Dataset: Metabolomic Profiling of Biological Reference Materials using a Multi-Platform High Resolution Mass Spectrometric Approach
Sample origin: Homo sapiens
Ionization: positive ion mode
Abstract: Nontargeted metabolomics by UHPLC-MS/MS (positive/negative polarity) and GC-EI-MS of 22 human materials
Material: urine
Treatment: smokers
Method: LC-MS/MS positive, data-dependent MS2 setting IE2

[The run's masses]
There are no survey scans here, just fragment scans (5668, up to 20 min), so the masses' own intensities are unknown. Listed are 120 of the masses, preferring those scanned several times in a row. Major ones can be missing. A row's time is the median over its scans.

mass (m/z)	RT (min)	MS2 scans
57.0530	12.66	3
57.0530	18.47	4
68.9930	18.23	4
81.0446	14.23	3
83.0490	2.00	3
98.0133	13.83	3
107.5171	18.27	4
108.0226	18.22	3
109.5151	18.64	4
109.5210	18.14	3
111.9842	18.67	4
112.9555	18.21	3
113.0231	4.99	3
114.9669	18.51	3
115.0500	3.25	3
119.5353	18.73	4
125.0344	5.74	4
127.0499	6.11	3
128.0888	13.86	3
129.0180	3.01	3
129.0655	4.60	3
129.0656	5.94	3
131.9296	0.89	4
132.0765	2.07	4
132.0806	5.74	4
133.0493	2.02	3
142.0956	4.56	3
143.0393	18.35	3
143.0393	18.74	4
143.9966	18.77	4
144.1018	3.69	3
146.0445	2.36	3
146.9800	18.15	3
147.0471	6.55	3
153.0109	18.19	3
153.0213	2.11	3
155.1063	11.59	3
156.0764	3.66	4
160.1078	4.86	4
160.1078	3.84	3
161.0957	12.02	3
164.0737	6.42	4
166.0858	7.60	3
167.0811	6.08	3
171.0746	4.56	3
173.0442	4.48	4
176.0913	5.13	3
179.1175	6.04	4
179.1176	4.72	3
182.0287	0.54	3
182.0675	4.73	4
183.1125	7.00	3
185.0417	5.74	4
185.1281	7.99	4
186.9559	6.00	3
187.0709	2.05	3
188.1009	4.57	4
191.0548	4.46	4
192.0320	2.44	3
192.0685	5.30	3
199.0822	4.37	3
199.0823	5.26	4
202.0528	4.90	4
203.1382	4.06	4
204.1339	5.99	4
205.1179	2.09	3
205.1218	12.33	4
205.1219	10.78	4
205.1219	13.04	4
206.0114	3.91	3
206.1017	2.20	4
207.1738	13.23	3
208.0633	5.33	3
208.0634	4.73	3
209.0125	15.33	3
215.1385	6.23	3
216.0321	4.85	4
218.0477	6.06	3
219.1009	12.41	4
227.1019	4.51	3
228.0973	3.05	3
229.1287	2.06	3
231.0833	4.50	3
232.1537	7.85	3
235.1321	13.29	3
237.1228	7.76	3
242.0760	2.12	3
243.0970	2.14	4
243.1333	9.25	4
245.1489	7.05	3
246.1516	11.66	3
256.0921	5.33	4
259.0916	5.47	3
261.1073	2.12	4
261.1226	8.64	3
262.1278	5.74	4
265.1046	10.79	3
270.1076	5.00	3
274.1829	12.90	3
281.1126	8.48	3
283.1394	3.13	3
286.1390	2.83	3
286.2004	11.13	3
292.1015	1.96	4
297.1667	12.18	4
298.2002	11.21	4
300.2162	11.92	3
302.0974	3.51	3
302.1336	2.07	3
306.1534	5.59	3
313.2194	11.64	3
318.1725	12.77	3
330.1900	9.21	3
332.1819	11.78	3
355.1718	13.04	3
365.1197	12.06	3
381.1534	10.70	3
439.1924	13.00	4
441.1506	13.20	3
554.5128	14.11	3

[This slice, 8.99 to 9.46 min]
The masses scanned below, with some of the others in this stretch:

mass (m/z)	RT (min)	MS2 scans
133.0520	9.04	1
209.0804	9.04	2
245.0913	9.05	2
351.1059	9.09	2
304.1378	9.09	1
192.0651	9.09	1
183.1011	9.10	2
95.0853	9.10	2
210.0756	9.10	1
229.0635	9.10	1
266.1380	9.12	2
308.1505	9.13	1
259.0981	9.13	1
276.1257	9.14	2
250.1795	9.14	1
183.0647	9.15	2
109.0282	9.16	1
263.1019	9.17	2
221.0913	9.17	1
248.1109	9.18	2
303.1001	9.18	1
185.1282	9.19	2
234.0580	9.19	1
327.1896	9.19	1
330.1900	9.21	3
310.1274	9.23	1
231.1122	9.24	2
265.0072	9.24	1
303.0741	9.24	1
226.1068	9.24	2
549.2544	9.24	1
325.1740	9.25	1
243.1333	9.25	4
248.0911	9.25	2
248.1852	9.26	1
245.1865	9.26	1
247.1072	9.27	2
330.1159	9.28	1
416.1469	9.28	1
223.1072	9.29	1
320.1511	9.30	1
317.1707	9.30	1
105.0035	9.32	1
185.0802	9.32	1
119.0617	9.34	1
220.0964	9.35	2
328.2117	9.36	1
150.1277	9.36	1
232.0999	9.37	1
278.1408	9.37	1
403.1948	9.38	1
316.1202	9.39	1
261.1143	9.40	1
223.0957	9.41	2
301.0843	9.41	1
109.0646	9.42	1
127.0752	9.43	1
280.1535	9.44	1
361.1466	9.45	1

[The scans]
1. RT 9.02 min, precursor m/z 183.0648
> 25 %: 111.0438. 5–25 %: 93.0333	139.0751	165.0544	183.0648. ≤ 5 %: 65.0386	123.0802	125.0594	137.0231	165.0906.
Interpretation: Ion formula C9H11O4+; adduct and structure open. Class: Benzene and substituted derivatives.
Peaks: 183.0648 = C9H11O4+ precursor; 165.0544 = C9H9O3+; 139.0751 = C8H11O2+; 137.0231 = C7H5O3+; 111.0438 = C6H7O2+; 93.0333 = C6H5O+; 65.0386 = C5H5+

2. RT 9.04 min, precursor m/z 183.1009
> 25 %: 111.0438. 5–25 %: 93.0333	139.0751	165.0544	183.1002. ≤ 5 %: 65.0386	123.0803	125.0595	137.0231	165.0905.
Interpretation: Likely formula C10H14O3 ([M+H]+, ion C10H15O3+).
Peaks: 183.1002 = C10H15O3+ precursor; 139.0751 = C8H11O2+; 111.0438 = C6H7O2+; 93.0333 = C6H5O+

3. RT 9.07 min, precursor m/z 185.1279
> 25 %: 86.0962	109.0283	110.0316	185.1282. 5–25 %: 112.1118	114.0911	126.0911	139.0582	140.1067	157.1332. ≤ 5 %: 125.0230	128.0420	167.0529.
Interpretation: Best ion formula, uncertain: C9H17N2O2+. Much of the strong signal is not assigned to this ion.

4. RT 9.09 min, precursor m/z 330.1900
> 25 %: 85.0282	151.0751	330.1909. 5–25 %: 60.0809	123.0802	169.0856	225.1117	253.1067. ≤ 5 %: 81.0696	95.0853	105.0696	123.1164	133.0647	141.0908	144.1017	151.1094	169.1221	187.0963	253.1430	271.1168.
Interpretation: Lipid: CAR 9:2;O2 (C16H27NO6, [M+H]+).
Peaks: 330.1909 = C16H28NO6+ precursor; 271.1168 = C13H19O6+; 253.1430 = C14H21O4+; 253.1067 = C13H17O5+; 225.1117 = C12H17O4+; 187.0963 = C9H15O4+; 169.0856 = C9H13O3+; 151.0751 = C9H11O2+; 144.1017 = C7H14NO2+; 141.0908 = C8H13O2+; 123.1164 = C9H15+; 123.0802 = C8H11O+; 105.0696 = C8H9+; 95.0853 = C7H11+; 85.0282 = C4H5O2+; 81.0696 = C6H9+; 60.0809 = C3H10N+

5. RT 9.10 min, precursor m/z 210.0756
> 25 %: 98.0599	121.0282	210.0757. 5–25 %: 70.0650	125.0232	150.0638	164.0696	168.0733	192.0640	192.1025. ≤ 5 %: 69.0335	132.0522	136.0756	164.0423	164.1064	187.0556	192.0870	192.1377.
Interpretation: Likely formula C10H11NO4 ([M+H]+, ion C10H12NO4+).
Peaks: 210.0757 = C10H12NO4+ precursor; 164.0696 = C9H10NO2+; 125.0232 = C6H5O3+; 121.0282 = C7H5O2+; 98.0599 = C5H8NO+; 70.0650 = C4H8N+

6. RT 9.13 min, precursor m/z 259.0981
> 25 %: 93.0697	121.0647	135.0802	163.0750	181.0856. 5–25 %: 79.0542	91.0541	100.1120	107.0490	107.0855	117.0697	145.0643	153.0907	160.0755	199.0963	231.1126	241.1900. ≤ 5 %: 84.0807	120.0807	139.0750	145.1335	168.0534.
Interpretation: Best ion formula, uncertain: C12H19O4S+.
Peaks: 199.0963 = C10H15O4+; 181.0856 = C10H13O3+; 163.0750 = C10H11O2+; 153.0907 = C9H13O2+; 145.0643 = C10H9O+; 139.0750 = C8H11O2+; 135.0802 = C9H11O+; 121.0647 = C8H9O+; 117.0697 = C9H9+; 107.0855 = C8H11+; 107.0490 = C7H7O+; 93.0697 = C7H9+; 91.0541 = C7H7+; 79.0542 = C6H7+

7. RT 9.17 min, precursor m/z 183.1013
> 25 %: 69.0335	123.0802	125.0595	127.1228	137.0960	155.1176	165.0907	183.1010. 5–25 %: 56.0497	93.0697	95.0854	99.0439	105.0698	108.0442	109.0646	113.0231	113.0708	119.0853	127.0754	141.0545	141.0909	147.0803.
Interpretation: Likely formula C10H14O3 ([M+H]+, ion C10H15O3+).
Peaks: 183.1010 = C10H15O3+ precursor; 165.0907 = C10H13O2+; 147.0803 = C10H11O+; 141.0909 = C8H13O2+; 141.0545 = C7H9O3+; 137.0960 = C9H13O+; 127.0754 = C7H11O2+; 125.0595 = C7H9O2+; 123.0802 = C8H11O+; 119.0853 = C9H11+; 113.0231 = C5H5O3+; 109.0646 = C7H9O+; 105.0698 = C8H9+; 99.0439 = C5H7O2+; 95.0854 = C7H11+; 93.0697 = C7H9+; 69.0335 = C4H5O+

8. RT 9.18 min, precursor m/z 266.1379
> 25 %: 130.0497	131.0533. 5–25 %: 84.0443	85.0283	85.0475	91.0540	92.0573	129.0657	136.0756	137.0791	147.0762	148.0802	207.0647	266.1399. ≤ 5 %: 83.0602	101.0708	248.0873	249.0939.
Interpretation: Ion formula C14H20NO4+; adduct and structure open. This scan alone may not settle the call.
Peaks: 266.1399 = C14H20NO4+ precursor; 207.0647 = C11H11O4+; 136.0756 = C8H10NO+; 130.0497 = C5H8NO3+; 91.0540 = C7H7+; 85.0283 = C4H5O2+; 84.0443 = C4H6NO+

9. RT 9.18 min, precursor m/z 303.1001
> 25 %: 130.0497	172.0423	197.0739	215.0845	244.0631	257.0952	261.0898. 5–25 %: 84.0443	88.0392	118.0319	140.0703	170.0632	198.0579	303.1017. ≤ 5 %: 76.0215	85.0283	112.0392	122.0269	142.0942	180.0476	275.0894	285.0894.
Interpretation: Likely formula C12H18N2O5S ([M+H]+, ion C12H19N2O5S+). Class: Carboxylic acids and derivatives.
Peaks: 303.1017 = C12H19N2O5S+ precursor; 285.0894 = C12H17N2O4S+; 261.0898 = C10H17N2O4S+; 257.0952 = C11H17N2O3S+; 244.0631 = C10H14NO4S+; 215.0845 = C9H15N2O2S+; 198.0579 = C9H12NO2S+; 197.0739 = C9H13N2OS+; 172.0423 = C7H10NO2S+; 170.0632 = C8H12NOS+; 140.0703 = C7H10NO2+; 130.0497 = C5H8NO3+; 118.0319 = C4H8NOS+; 88.0392 = C3H6NO2+; 85.0283 = C4H5O2+; 84.0443 = C4H6NO+

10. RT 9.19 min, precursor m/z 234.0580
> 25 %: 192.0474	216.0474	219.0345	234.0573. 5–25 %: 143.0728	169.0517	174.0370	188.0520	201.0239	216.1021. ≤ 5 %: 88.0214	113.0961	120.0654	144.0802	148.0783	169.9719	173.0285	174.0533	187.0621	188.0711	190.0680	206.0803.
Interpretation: Likely formula C12H11NO2S ([M+H]+, ion C12H12NO2S+).
Peaks: 234.0573 = C12H12NO2S+ precursor; 219.0345 = C11H9NO2S+•; 216.0474 = C12H10NOS+; 192.0474 = C10H10NOS+; 190.0680 = C11H12NS+; 188.0711 = C11H10NO2+; 188.0520 = C11H10NS+; 174.0370 = C10H8NS+; 169.0517 = C11H7NO+•; 143.0728 = C10H9N+•

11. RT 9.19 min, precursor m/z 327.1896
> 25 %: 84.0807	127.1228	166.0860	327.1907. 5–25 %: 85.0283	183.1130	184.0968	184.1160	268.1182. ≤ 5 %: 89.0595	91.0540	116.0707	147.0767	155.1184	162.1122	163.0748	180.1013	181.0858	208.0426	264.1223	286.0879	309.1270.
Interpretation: Fragments with one fitting formula: 127.1228 C7H15N2+, 85.0283 C4H5O2+, 84.0807 C5H10N+. Often a marker: 84.0807 (lysine or pipecolate immonium); isomers are possible. Formula candidates: C16H27N2O5+, score 0.15.

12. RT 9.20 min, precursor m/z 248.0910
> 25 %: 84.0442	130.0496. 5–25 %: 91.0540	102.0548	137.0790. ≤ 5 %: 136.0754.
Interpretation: Tentatively N-Phenylacetylglutamic acid, O=C(O)CCC(NC(=O)Cc1ccccc1)C(=O)O or a related isomer (C13H15NO5, [M+H-H2O]+). Class: Carboxylic acids and derivatives.
Structure candidates for C13H15NO5 [M+H-H2O]+, most likely first: N-Phenylacetylglutamic acid, O=C(O)CCC(NC(=O)Cc1ccccc1)C(=O)O (44%); none of these (56%)
Peaks: 136.0754 = C8H10NO+; 130.0496 = C5H8NO3+; 102.0548 = C4H8NO2+; 91.0540 = C7H7+; 84.0442 = C4H6NO+

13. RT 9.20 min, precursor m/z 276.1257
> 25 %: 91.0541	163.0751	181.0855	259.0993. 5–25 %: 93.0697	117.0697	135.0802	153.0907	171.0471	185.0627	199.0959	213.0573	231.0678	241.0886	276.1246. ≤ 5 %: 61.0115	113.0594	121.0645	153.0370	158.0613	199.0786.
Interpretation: Ion formula C12H22NO4S+; adduct and structure open.
Peaks: 276.1246 = C12H22NO4S+ precursor; 259.0993 = C12H19O4S+; 241.0886 = C12H17O3S+; 231.0678 = C10H15O4S+; 213.0573 = C10H13O3S+; 199.0959 = C10H15O4+; 199.0786 = C10H15O2S+; 185.0627 = C9H13O2S+; 181.0855 = C10H13O3+; 171.0471 = C8H11O2S+; 163.0751 = C10H11O2+; 153.0907 = C9H13O2+; 135.0802 = C9H11O+; 121.0645 = C8H9O+; 117.0697 = C9H9+; 93.0697 = C7H9+; 91.0541 = C7H7+

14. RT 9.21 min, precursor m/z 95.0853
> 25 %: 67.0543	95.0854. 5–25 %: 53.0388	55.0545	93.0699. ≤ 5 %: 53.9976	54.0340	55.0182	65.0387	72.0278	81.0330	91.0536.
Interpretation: Ion formula C7H11+; adduct and structure open. May be an in-source fragment.
Peaks: 95.0854 = C7H11+ precursor; 67.0543 = C5H7+; 65.0387 = C5H5+; 55.0545 = C4H7+; 53.0388 = C4H5+

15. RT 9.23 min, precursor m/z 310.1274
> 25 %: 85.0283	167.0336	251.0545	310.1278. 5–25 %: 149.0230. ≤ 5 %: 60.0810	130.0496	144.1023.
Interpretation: Ion formula C15H20NO6+; adduct and structure open.
Peaks: 310.1278 = C15H20NO6+ precursor; 251.0545 = C12H11O6+; 167.0336 = C8H7O4+; 149.0230 = C8H5O3+; 130.0496 = C5H8NO3+; 85.0283 = C4H5O2+; 60.0810 = C3H10N+

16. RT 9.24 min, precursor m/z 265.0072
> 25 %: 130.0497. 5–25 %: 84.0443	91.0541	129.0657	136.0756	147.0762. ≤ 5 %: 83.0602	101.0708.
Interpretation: Formula candidates: C9H10N2NaO2S2+, score 0.10.

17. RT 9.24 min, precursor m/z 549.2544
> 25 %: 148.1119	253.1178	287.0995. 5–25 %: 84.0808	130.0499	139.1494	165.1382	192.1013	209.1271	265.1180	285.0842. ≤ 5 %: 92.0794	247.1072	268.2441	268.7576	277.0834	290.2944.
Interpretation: Fragments with one fitting formula: 165.1382 C10H17N2+, 148.1119 C10H14N+, 130.0499 C5H8NO3+, 84.0808 C5H10N+.

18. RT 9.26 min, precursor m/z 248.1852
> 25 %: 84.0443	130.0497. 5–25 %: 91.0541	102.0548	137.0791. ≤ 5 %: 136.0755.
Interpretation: Likely formula C12H25NO4 ([M+H]+, ion C12H26NO4+). Class: Carboxylic acids and derivatives.
Peaks: 136.0755 = C8H10NO+; 130.0497 = C5H8NO3+; 102.0548 = C4H8NO2+; 91.0541 = C7H7+; 84.0443 = C4H6NO+

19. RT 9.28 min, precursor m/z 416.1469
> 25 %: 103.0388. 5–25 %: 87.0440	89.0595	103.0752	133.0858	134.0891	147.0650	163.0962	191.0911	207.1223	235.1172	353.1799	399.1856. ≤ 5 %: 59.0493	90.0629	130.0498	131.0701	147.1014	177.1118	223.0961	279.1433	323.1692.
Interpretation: Fragments with one fitting formula: 163.0962 C7H15O4+, 147.0650 C6H11O4+, 133.0858 C6H13O3+, 103.0752 C5H11O2+, 103.0388 C4H7O3+, 89.0595 C4H9O2+, 87.0440 C4H7O2+. Often a marker: 133.0858 (polyethylene glycol unit), 89.0595 (polyethylene glycol unit); isomers are possible. Formula candidates: C18H27NO8P+, score 0.26.

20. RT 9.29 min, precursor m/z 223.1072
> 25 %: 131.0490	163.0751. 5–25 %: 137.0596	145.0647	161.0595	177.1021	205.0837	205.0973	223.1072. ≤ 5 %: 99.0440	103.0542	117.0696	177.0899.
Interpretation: Likely formula C11H14N2O3 ([M+H]+, ion C11H15N2O3+).
Peaks: 223.1072 = C11H15N2O3+ precursor; 205.0973 = C11H13N2O2+; 177.1021 = C10H13N2O+; 163.0751 = C10H11O2+; 161.0595 = C10H9O2+; 145.0647 = C10H9O+; 137.0596 = C8H9O2+; 131.0490 = C9H7O+; 117.0696 = C9H9+

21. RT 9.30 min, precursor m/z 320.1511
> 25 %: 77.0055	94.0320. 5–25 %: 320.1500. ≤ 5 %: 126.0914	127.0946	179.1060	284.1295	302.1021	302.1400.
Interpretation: Formula candidates: C14H26NO5S+, score 0.80. The first would be C14H25NO5S as [M+H]+. Assuming C14H26NO5S+: assigned product ions: 94.0320 C2H8NOS+, 77.0055 C2H5OS+.

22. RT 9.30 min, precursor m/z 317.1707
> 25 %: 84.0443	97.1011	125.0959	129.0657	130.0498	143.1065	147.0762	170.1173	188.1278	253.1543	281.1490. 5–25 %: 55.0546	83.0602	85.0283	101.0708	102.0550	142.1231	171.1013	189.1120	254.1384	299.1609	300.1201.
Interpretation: Likely formula C14H24N2O6 ([M+H]+, ion C14H25N2O6+). Class: Carboxylic acids and derivatives.
Structure candidates for C14H24N2O6 [M+H]+, most likely first: NC(=O)CCC(NC(=O)CCCCCCCC(=O)O)C(=O)O (in silico) (20%); none of these (80%)
Peaks: 281.1490 = C14H21N2O4+; 254.1384 = C13H20NO4+; 253.1543 = C13H21N2O3+; 189.1120 = C9H17O4+; 188.1278 = C9H18NO3+; 171.1013 = C9H15O3+; 170.1173 = C9H16NO2+; 147.0762 = C5H11N2O3+; 143.1065 = C8H15O2+; 142.1231 = C8H16NO+; 130.0498 = C5H8NO3+; 129.0657 = C5H9N2O2+; 125.0959 = C8H13O+; 102.0550 = C4H8NO2+; 101.0708 = C4H9N2O+; 97.1011 = C7H13+; 85.0283 = C4H5O2+; 84.0443 = C4H6NO+; 83.0602 = C4H7N2+; 55.0546 = C4H7+

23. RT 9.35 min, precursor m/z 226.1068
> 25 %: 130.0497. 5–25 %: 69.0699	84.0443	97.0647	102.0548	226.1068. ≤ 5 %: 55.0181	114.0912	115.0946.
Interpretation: Ion formula C11H16NO4+; adduct and structure open. Class: Carboxylic acids and derivatives.
Peaks: 226.1068 = C11H16NO4+ precursor; 130.0497 = C5H8NO3+; 102.0548 = C4H8NO2+; 97.0647 = C6H9O+; 84.0443 = C4H6NO+; 69.0699 = C5H9+

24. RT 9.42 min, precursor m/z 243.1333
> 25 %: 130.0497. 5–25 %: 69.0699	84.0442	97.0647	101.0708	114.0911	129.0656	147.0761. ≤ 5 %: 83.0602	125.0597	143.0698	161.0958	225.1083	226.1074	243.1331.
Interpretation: Likely formula C11H18N2O4 ([M+H]+, ion C11H19N2O4+). Class: Carboxylic acids and derivatives.
Peaks: 243.1331 = C11H19N2O4+ precursor; 147.0761 = C5H11N2O3+; 130.0497 = C5H8NO3+; 129.0656 = C5H9N2O2+; 114.0911 = C6H12NO+; 101.0708 = C4H9N2O+; 97.0647 = C6H9O+; 84.0442 = C4H6NO+; 83.0602 = C4H7N2+; 69.0699 = C5H9+

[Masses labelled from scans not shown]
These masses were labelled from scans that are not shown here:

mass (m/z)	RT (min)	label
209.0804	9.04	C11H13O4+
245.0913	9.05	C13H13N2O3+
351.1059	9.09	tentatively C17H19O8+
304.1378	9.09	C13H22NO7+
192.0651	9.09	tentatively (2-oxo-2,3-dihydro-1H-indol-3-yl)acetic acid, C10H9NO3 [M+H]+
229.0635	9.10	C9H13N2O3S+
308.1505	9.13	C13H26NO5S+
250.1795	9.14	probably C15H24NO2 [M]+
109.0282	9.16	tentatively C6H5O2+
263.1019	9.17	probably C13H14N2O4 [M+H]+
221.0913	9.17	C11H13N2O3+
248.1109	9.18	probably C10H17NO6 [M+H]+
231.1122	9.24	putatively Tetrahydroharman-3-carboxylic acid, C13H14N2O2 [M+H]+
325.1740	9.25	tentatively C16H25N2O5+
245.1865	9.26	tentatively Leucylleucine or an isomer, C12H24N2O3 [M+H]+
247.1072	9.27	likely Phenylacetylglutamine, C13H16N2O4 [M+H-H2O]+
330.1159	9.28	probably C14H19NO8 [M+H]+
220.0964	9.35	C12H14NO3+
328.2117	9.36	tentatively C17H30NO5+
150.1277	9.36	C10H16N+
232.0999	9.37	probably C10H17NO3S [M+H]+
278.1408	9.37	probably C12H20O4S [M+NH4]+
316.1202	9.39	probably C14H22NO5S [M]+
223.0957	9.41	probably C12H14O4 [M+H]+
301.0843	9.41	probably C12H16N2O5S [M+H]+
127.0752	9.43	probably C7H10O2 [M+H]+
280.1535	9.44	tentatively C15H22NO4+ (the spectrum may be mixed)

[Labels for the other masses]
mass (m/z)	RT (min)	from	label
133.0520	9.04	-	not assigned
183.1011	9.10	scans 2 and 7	probably C10H14O3 [M+H]+
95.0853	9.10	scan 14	C7H11+
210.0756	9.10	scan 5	probably C10H11NO4 [M+H]+
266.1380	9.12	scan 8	probably C14H20NO4+
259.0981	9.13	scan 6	tentatively C12H19O4S+
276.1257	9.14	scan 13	C12H22NO4S+
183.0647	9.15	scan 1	C9H11O4+
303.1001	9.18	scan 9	probably C12H18N2O5S [M+H]+
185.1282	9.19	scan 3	tentatively C9H17N2O2+ (the spectrum may be mixed)
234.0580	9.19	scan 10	probably C12H11NO2S [M+H]+
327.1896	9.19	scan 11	not assigned
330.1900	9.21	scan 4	CAR 9:2;O2, C16H27NO6 [M+H]+
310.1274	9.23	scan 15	C15H20NO6+
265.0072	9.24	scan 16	not assigned
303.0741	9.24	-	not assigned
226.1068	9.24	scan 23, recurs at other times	C11H16NO4+ (perhaps background, or a peak's tail)
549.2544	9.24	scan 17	not assigned
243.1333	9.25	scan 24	probably C11H18N2O4 [M+H]+
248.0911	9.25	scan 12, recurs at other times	tentatively N-Phenylacetylglutamic acid or an isomer, C13H15NO5 [M+H-H2O]+ (perhaps background, or a peak's tail)
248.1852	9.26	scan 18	probably C12H25NO4 [M+H]+
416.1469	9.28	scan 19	not assigned
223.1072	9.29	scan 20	probably C11H14N2O3 [M+H]+
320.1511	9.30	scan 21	not assigned
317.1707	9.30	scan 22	probably C14H24N2O6 [M+H]+
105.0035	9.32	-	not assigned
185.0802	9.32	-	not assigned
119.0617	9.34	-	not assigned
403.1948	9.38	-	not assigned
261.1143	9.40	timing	probably [M+H]+ of the molecule that gives 278.1408 (C12H20O4S)
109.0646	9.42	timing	probably [M+H-H2O]+ of the molecule that gives 127.0752 (C7H10O2)
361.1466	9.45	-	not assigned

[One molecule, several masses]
- At 9.37 min, 2 masses probably come from one molecule, C12H20O4S: 278.1408 [M+NH4]+ and 261.1143 [M+H]+.
- At 9.43 min, 2 masses probably come from one molecule, C7H10O2: 127.0752 [M+H]+ and 109.0646 [M+H-H2O]+.